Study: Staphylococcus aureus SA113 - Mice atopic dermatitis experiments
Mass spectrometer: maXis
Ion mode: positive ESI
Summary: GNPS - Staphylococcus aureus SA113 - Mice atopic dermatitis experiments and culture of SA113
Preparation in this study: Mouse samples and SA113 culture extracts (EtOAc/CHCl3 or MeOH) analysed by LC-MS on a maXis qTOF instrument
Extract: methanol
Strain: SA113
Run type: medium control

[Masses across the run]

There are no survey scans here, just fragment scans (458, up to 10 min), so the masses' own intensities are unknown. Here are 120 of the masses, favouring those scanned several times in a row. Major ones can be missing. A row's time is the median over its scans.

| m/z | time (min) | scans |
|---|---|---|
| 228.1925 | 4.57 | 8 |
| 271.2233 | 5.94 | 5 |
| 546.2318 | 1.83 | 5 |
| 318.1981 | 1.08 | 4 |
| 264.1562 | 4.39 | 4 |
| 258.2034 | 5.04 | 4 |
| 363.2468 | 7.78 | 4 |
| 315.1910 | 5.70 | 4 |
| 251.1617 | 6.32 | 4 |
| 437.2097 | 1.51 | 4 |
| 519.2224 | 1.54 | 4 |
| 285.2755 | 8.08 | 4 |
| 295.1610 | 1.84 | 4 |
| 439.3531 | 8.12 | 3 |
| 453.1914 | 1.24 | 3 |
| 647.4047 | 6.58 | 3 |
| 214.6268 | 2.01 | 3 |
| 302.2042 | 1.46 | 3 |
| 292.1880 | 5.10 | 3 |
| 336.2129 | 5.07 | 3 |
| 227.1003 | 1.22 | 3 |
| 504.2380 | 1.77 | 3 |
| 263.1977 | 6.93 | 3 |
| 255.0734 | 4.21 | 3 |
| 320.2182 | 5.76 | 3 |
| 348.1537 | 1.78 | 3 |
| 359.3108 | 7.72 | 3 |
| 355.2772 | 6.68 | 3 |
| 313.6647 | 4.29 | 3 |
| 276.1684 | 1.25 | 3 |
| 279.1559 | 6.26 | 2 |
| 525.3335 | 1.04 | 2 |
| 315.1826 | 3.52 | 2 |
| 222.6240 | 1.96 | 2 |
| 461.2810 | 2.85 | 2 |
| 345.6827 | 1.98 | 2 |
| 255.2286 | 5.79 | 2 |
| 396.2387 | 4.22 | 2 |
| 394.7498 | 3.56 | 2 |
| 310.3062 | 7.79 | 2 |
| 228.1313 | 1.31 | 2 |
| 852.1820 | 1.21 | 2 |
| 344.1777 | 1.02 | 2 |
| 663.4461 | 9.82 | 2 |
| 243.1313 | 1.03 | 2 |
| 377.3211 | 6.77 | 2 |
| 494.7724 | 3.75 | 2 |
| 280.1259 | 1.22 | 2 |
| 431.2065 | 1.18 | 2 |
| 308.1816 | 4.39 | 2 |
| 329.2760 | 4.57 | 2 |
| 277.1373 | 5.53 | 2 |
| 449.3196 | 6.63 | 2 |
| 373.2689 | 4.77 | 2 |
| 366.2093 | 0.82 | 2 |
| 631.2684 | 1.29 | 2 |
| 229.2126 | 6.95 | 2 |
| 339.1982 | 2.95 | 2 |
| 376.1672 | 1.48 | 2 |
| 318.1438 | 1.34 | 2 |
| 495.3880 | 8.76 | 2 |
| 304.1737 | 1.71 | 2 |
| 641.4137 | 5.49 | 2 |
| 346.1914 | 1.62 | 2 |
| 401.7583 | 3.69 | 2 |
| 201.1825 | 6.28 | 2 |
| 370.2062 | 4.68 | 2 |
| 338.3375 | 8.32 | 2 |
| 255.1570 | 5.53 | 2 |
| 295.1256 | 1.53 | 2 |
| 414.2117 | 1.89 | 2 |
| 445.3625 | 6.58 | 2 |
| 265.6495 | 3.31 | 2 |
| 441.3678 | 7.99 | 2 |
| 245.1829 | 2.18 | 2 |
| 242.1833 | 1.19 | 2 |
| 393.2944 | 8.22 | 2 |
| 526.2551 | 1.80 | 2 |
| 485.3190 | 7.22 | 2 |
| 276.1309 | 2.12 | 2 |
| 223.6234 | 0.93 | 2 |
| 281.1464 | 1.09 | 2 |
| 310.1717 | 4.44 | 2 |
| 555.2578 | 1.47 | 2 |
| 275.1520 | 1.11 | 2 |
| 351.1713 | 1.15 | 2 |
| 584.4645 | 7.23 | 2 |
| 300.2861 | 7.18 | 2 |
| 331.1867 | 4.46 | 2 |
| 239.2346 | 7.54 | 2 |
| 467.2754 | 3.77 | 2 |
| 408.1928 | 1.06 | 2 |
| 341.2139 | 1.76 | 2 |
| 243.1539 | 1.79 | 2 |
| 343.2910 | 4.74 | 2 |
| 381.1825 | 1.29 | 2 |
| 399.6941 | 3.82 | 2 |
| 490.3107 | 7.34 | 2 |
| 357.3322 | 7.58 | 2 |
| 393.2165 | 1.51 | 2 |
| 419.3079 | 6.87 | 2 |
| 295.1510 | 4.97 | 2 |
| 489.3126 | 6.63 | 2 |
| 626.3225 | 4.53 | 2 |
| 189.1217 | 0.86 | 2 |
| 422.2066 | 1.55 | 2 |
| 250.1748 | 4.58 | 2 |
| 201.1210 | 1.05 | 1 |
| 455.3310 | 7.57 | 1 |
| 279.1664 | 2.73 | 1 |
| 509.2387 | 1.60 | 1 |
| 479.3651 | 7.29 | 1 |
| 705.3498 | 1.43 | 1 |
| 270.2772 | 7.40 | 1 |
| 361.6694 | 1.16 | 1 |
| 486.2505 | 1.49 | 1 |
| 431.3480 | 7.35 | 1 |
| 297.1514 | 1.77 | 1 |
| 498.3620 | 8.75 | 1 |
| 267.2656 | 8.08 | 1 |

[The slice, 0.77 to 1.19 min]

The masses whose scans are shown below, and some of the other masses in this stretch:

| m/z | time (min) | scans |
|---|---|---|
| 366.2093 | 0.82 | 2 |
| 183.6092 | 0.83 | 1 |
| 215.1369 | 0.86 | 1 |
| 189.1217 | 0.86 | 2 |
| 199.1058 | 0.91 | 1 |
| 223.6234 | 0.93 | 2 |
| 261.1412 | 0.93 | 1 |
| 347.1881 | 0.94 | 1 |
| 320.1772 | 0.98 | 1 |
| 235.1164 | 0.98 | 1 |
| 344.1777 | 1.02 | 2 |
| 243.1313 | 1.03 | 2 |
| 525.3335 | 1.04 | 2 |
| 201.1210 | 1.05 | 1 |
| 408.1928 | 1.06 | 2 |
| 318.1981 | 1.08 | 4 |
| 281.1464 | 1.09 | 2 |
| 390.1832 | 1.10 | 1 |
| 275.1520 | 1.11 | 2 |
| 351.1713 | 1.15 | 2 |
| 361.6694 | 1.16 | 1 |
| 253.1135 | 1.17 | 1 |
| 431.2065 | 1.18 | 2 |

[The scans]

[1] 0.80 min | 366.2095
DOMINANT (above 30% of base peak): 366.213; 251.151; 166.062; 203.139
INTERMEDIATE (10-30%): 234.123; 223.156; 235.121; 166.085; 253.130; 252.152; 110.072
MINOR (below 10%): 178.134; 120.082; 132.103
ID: Ion C17H28N5O4+, likely [M+H]+ of C17H27N5O4; structure open. (p = 0.98).
Fragment ions:
110.072: C5H8N3+
120.082: C8H10N+
132.103: C6H14NO2+
166.062: C7H8N3O2+
178.134: C10H16N3+
203.139: C9H19N2O3+
223.156: C11H19N4O+
234.123: C12H16N3O2+
251.151: C12H19N4O2+
253.130: C11H17N4O3+
366.213: precursor

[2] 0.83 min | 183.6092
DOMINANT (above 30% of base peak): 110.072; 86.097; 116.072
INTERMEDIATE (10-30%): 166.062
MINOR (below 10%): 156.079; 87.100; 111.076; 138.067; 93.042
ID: No confident match or formula.

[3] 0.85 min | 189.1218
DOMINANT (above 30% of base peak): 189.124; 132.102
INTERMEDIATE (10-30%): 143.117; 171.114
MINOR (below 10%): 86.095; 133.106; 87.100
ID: Ion C8H17N2O3+, likely [M+H]+ of C8H16N2O3; structure open. (p = 0.99). Likely class: Carboxylic acids and derivatives.
Structure candidates for C8H16N2O3 [M+H]+, most likely first:
Gly-Ile, CCC(C)C(NC(=O)CN)C(=O)O: 17%
none of these: 83%
Fragment ions:
132.102: C6H14NO2+ loss of C2H3NO
143.117: C7H15N2O+ loss of CH2O2
171.114: C8H15N2O2+ loss of H2O
189.124: precursor

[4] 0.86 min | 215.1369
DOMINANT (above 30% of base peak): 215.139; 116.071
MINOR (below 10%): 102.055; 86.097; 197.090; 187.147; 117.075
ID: Ion C10H19N2O3+, likely [M+H]+ of C10H18N2O3; structure open. (p = 0.87).
Fragment ions:
86.097: C5H12N+
102.055: C4H8NO2+
116.071: C5H10NO2+ loss of C5H9NO
215.139: precursor

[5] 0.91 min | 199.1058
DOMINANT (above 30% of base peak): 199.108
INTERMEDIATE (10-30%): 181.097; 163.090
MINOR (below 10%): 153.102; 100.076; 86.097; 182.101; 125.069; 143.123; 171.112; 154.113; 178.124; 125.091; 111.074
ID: Tentative composition C9H15N2O3+. (p = 0.76).
Fragment ions:
86.097: C5H12N+
100.076: C5H10NO+ loss of C4H5NO2
153.102: C8H13N2O+ loss of CH2O2
171.112: C8H15N2O2+ loss of CO
181.097: C9H13N2O2+ loss of H2O
199.108: precursor

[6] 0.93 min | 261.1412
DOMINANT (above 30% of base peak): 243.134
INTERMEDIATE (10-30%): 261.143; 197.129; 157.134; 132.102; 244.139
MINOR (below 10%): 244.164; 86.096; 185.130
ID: Ion C11H21N2O5+, likely [M+H]+ of C11H20N2O5; structure open. (p = 0.95).
Structure candidates for C11H20N2O5 [M+H]+, most likely first:
Glu-Leu, CC(C)CC(NC(=O)C(N)CCC(=O)O)C(=O)O: 17%
glutamylisoleucine, CCC(C)C(NC(=O)C(N)CCC(=O)O)C(=O)O: 14%
gamma-Glutamylleucine, CC(C)CC(NC(=O)CCC(N)C(=O)O)C(=O)O: 5%
none of these: 64%
Fragment ions:
86.096: C5H12N+
132.102: C6H14NO2+
157.134: C8H17N2O+
185.130: C9H17N2O2+ loss of C2H4O3
197.129: C10H17N2O2+ loss of CH2O2 + H2O
243.134: C11H19N2O4+ loss of H2O
261.143: precursor

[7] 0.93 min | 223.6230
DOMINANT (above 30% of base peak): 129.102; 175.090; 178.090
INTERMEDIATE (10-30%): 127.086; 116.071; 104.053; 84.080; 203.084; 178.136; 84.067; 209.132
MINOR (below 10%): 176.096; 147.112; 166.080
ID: Unassigned.

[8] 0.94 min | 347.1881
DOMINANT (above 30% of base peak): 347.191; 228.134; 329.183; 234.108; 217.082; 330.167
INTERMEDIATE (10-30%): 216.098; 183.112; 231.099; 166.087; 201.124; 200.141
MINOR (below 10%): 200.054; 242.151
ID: Tentative composition C14H27N4O6+. (p = 0.73).
Structure candidates for C14H26N4O6 [M+H]+, most likely first:
Ile-Asn-Thr, CCC(C)C(N)C(=O)NC(CC(N)=O)C(=O)NC(C(=O)O)C(C)O: 9%
Leu-Asn-Thr, CC(C)CC(N)C(=O)NC(CC(N)=O)C(=O)NC(C(=O)O)C(C)O: 8%
COC(=O)C(CO)NC(=O)C(CC(N)=O)NC(=O)C(N)CC(C)C (in silico): 5%
none of these: 78%
Fragment ions:
166.087: C9H12NO2+
183.112: C9H15N2O2+
201.124: C9H17N2O3+
216.098: C8H14N3O4+
217.082: C8H13N2O5+
228.134: C10H18N3O3+
231.099: C9H15N2O5+
234.108: C8H16N3O5+
242.151: C11H20N3O3+
329.183: C14H25N4O5+ loss of H2O
330.167: C14H24N3O6+ loss of NH3
347.191: precursor

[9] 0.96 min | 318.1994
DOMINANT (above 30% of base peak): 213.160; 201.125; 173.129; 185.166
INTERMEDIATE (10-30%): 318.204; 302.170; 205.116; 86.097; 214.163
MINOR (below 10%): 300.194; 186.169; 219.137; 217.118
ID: [M+H]+ of C14H27N3O5; a weak lead is Val-Ile-Ser, CCC(C)C(NC(=O)C(N)C(C)C)C(=O)NC(CO)C(=O)O or something close to it. (p = 0.51).
Fragment ions:
86.097: C5H12N+
173.129: C8H17N2O2+
185.166: C10H21N2O+
201.125: C9H17N2O3+
213.160: C11H21N2O2+
217.118: C9H17N2O4+
300.194: C14H26N3O4+ loss of H2O
302.170: C13H24N3O5+ loss of CH4
318.204: precursor

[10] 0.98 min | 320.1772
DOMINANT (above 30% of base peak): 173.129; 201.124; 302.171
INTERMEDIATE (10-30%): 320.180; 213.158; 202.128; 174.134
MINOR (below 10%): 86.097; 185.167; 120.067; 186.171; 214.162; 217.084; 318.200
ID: Ion C13H26N3O6+, likely [M+H]+ of C13H25N3O6; structure open. (p = 0.94).
Structure candidates for C13H25N3O6 [M+H]+, most likely first:
Ser-Leu-Thr, CC(C)CC(NC(=O)C(N)CO)C(=O)NC(C(=O)O)C(C)O: 6%
Ser-Ile-Thr, CCC(C)C(NC(=O)C(N)CO)C(=O)NC(C(=O)O)C(C)O: 4%
none of these: 90%
Fragment ions:
86.097: C5H12N+
120.067: C4H10NO3+
173.129: C8H17N2O2+
185.167: C10H21N2O+
201.124: C9H17N2O3+
213.158: C11H21N2O2+
217.084: C8H13N2O5+
302.171: C13H24N3O5+ loss of H2O
320.180: precursor

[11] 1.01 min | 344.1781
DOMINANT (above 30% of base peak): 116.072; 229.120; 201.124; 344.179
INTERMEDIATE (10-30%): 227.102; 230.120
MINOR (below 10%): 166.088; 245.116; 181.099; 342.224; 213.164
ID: [M+H]+ of C15H25N3O6; a weak lead is Val-Glu-Pro, CC(C)C(N)C(=O)NC(CCC(=O)O)C(=O)N1CCCC1C(=O)O or something close to it. (p = 0.62). Likely class: Carboxylic acids and derivatives.
Fragment ions:
116.072: C5H10NO2+
166.088: C9H12NO2+
181.099: C9H13N2O2+
201.124: C9H17N2O3+
227.102: C10H15N2O4+
229.120: C10H17N2O4+
344.179: precursor

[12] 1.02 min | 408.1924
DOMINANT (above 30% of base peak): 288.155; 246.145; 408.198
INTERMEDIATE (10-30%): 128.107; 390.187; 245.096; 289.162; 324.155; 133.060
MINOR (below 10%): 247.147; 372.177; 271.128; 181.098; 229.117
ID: Formula candidates: C20H30N3O4S+, score 0.15. Losses from the precursor: H2O to 390.187, C6H10O5 to 246.145.

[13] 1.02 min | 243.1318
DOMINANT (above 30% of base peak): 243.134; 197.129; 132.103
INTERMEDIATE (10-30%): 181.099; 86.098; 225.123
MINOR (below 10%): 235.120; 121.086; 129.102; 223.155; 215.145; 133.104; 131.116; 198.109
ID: Ion C11H19N2O4+, likely [M+H]+ of C11H18N2O4; structure open. (p = 0.90). Likely class: Carboxylic acids and derivatives.
Structure candidates for C11H18N2O4 [M+H]+, most likely first:
Pyroglutamylleucine, CC(C)CC(NC(=O)C1CCC(=O)N1)C(=O)O: 39%
PyroglutamylIsoleucine, CCC(C)C(NC(=O)C1CCC(=O)N1)C(=O)O: 18%
2-[(5-oxopyrrolidine-2-carbonyl)amino]hexanoic acid, CCCCC(NC(=O)C1CCC(=O)N1)C(=O)O: 3%
none of these: 40%
Fragment ions:
86.098: C5H12N+
121.086: C5H13O3+
129.102: C6H13N2O+
132.103: C6H14NO2+
181.099: C9H13N2O2+ loss of C2H6O2
197.129: C10H17N2O2+ loss of CH2O2
225.123: C11H17N2O3+ loss of H2O
243.134: precursor

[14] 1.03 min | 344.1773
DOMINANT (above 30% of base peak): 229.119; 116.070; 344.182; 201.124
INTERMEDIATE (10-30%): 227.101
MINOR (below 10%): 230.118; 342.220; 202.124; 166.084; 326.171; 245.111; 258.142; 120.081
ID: [M+H]+ of C15H25N3O6; a weak lead is Val-Glu-Pro, CC(C)C(N)C(=O)NC(CCC(=O)O)C(=O)N1CCCC1C(=O)O or something close to it. (p = 0.62).
Fragment ions:
116.070: C5H10NO2+
120.081: C8H10N+
201.124: C9H17N2O3+
227.101: C10H15N2O4+
229.119: C10H17N2O4+
230.118: C14H16NO2+
245.111: C10H17N2O5+ loss of C5H9NO
326.171: C15H24N3O5+ loss of H2O
344.182: precursor

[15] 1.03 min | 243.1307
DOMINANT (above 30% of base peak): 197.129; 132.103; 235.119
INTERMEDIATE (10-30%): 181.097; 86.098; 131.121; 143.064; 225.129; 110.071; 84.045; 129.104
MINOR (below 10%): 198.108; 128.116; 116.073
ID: Ion C11H19N2O4+, likely [M+H]+ of C11H18N2O4; structure open. (p = 0.80).
Structure candidates for C11H18N2O4 [M+H]+, most likely first:
Pyroglutamylleucine, CC(C)CC(NC(=O)C1CCC(=O)N1)C(=O)O: 39%
PyroglutamylIsoleucine, CCC(C)C(NC(=O)C1CCC(=O)N1)C(=O)O: 15%
none of these: 46%
Fragment ions:
84.045: C4H6NO+
86.098: C5H12N+
129.104: C6H13N2O+
132.103: C6H14NO2+
181.097: C9H13N2O2+ loss of C2H6O2
197.129: C10H17N2O2+ loss of CH2O2

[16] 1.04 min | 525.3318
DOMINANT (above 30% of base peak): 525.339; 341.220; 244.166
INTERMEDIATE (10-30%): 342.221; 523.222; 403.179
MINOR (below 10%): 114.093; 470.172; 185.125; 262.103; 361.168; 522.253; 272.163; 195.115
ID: Tentative composition C25H45N6O6+. This spectrum alone may not be enough to confirm it. (p = 0.55).
Fragment ions:
114.093: C6H12NO+
195.115: C10H15N2O2+
244.166: C11H22N3O3+
262.103: C9H16N3O6+
341.220: C16H29N4O4+
525.339: precursor

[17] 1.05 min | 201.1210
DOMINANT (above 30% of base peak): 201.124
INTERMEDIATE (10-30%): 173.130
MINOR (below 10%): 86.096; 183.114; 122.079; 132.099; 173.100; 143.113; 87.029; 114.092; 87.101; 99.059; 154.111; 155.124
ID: Tentative composition C9H17N2O3+.

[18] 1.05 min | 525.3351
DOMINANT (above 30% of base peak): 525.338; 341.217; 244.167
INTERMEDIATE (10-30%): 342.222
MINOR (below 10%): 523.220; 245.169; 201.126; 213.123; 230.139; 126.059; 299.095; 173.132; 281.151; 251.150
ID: Tentative composition C25H45N6O6+. (p = 0.51).
Fragment ions:
173.132: C13H17+
213.123: C10H17N2O3+
244.167: C11H22N3O3+
525.338: precursor

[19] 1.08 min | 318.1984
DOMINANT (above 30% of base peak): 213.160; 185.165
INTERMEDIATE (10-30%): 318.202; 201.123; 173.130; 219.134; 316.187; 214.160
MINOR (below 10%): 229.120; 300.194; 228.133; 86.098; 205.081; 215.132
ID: [M+H]+ of C14H27N3O5; a weak lead is Val-Ile-Ser, CCC(C)C(NC(=O)C(N)C(C)C)C(=O)NC(CO)C(=O)O or something close to it. (p = 0.52).
Fragment ions:
86.098: C5H12N+
173.130: C8H17N2O2+
185.165: C10H21N2O+
201.123: C9H17N2O3+
205.081: C7H13N2O5+
213.160: C11H21N2O2+
219.134: C9H19N2O4+ loss of C5H9NO
228.133: C10H18N3O3+ loss of C4H10O2
229.120: C10H17N2O4+ loss of C4H11NO
300.194: C14H26N3O4+ loss of H2O
318.202: precursor

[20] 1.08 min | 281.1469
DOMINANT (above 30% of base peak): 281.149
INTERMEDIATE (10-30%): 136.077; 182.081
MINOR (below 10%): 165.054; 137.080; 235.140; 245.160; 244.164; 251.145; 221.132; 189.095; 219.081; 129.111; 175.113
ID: Ion C14H21N2O4+, likely [M+H]+ of C14H20N2O4; structure open. (p = 0.81). Likely class: Carboxylic acids and derivatives.
Structure candidates for C14H20N2O4 [M+H]+, most likely first:
2-(5-aminopentanoylamino)-3-(4-hydroxyphenyl)propanoic acid, NCCCCC(=O)NC(Cc1ccc(O)cc1)C(=O)O: 14%
2-(3-aminopentanoylamino)-3-(4-hydroxyphenyl)propanoic acid, CCC(N)CC(=O)NC(Cc1ccc(O)cc1)C(=O)O: 10%
2-(4-aminopentanoylamino)-3-(4-hydroxyphenyl)propanoic acid, CC(N)CCC(=O)NC(Cc1ccc(O)cc1)C(=O)O: 7%
CC(N)C(C)C(=O)NC(Cc1ccc(O)cc1)C(=O)O: 7%
CCNCCC(=O)NC(Cc1ccc(O)cc1)C(=O)O: 7%
none of these: 55%
Fragment ions:
136.077: C8H10NO+
165.054: C9H9O3+
175.113: C12H15O+
182.081: C9H12NO3+ loss of C5H9NO
281.149: precursor

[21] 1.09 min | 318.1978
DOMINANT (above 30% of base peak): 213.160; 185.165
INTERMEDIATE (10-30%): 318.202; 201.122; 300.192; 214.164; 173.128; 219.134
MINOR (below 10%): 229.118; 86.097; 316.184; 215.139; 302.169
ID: [M+H]+ of C14H27N3O5; a weak lead is Val-Ile-Ser, CCC(C)C(NC(=O)C(N)C(C)C)C(=O)NC(CO)C(=O)O or something close to it. (p = 0.52).
Fragment ions:
86.097: C5H12N+
173.128: C8H17N2O2+
185.165: C10H21N2O+
201.122: C9H17N2O3+
213.160: C11H21N2O2+
215.139: C10H19N2O3+
219.134: C9H19N2O4+ loss of C5H9NO
229.118: C10H17N2O4+ loss of C4H11NO
300.192: C14H26N3O4+ loss of H2O
302.169: C13H24N3O5+ loss of CH4
318.202: precursor

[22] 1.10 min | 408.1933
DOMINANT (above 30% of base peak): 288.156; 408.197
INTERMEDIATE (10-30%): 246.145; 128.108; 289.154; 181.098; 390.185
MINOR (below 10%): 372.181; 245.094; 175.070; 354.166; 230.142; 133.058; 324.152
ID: Losses from the precursor: H2O to 390.185, C6H10O5 to 246.145.

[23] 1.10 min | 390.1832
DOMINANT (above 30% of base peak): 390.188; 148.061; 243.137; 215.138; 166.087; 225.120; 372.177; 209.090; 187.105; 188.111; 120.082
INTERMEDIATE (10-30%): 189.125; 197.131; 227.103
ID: Losses from the precursor: H2O to 372.177, C8H13NO5 to 187.105. By mass alone: 120.082 C8H10N+. Commonly read as 120.082 (phenylalanine immonium), though other structures fit.

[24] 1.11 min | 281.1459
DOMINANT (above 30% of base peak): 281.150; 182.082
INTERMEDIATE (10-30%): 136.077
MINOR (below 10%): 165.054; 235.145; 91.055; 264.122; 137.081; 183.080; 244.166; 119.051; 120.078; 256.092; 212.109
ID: Ion C14H21N2O4+, likely [M+H]+ of C14H20N2O4; structure open. (p = 0.80). Likely class: Carboxylic acids and derivatives.
Structure candidates for C14H20N2O4 [M+H]+, most likely first:
2-(5-aminopentanoylamino)-3-(4-hydroxyphenyl)propanoic acid, NCCCCC(=O)NC(Cc1ccc(O)cc1)C(=O)O: 15%
CC(N)C(C)C(=O)NC(Cc1ccc(O)cc1)C(=O)O: 8%
Val-Tyr, CC(C)C(N)C(=O)NC(Cc1ccc(O)cc1)C(=O)O: 7%
2-(4-aminopentanoylamino)-3-(4-hydroxyphenyl)propanoic acid, CC(N)CCC(=O)NC(Cc1ccc(O)cc1)C(=O)O: 6%
CCNCCC(=O)NC(Cc1ccc(O)cc1)C(=O)O: 6%
none of these: 58%
Fragment ions:
91.055: C7H7+
119.051: C8H7O+
136.077: C8H10NO+
165.054: C9H9O3+
182.082: C9H12NO3+ loss of C5H9NO
183.080: C13H11O+
235.145: C13H19N2O2+ loss of CH2O2
264.122: C14H18NO4+ loss of NH3
281.150: precursor

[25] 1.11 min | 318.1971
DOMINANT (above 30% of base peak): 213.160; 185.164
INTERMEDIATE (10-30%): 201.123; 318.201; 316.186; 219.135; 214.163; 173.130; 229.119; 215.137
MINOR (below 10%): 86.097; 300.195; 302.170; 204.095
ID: [M+H]+ of C14H27N3O5; a weak lead is Val-Ile-Ser, CCC(C)C(NC(=O)C(N)C(C)C)C(=O)NC(CO)C(=O)O or something close to it. (p = 0.52).
Fragment ions:
86.097: C5H12N+
173.130: C8H17N2O2+
185.164: C10H21N2O+
201.123: C9H17N2O3+
213.160: C11H21N2O2+
219.135: C9H19N2O4+ loss of C5H9NO
229.119: C10H17N2O4+ loss of C4H11NO
300.195: C14H26N3O4+ loss of H2O
302.170: C13H24N3O5+ loss of CH4
318.201: precursor

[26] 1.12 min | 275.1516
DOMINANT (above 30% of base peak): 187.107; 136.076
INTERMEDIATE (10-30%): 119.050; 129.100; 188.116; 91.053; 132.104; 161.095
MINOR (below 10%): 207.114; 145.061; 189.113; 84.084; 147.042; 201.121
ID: By mass alone: 132.104 C6H14NO2+.

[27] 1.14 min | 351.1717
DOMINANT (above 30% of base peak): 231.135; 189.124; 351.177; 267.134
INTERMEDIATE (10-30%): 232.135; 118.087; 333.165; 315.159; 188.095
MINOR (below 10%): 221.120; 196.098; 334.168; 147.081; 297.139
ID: Losses from the precursor: H2O to 333.165, C6H10O5 to 189.124. By mass alone: 118.087 C5H12NO2+.

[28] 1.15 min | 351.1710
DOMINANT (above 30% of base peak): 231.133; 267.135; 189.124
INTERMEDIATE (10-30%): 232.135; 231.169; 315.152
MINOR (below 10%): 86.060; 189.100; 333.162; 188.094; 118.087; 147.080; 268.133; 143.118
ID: Losses from the precursor: 2 H2O to 315.152. By mass alone: 118.087 C5H12NO2+, 86.060 C4H8NO+.

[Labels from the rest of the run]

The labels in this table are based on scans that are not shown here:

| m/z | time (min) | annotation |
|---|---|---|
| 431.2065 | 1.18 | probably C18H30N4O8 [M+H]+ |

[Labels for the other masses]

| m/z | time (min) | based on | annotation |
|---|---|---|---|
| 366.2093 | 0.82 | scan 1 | probably C17H27N5O4 [M+H]+ |
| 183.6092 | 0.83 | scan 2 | unknown |
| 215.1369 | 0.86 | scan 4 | probably C10H18N2O3 [M+H]+ |
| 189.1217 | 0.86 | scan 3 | probably C8H16N2O3 [M+H]+ |
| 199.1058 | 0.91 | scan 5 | tentatively C9H15N2O3+ |
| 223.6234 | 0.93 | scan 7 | unknown |
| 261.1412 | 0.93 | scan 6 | probably C11H20N2O5 [M+H]+ |
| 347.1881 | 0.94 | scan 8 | tentatively C14H27N4O6+ |
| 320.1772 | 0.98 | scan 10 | probably C13H25N3O6 [M+H]+ |
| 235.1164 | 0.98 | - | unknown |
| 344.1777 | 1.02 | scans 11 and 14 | tentatively Val-Glu-Pro or an isomer, C15H25N3O6 [M+H]+ |
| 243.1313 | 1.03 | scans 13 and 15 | probably C11H18N2O4 [M+H]+ |
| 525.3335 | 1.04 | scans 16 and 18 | tentatively C25H45N6O6+ |
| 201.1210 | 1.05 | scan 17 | tentatively C9H17N2O3+ |
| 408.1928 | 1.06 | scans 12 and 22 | unknown |
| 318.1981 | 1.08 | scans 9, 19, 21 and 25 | tentatively Val-Ile-Ser or an isomer, C14H27N3O5 [M+H]+ |
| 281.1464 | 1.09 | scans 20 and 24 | probably C14H20N2O4 [M+H]+ |
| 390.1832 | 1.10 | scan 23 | unknown |
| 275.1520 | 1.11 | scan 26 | unknown |
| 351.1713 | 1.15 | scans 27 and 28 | unknown |
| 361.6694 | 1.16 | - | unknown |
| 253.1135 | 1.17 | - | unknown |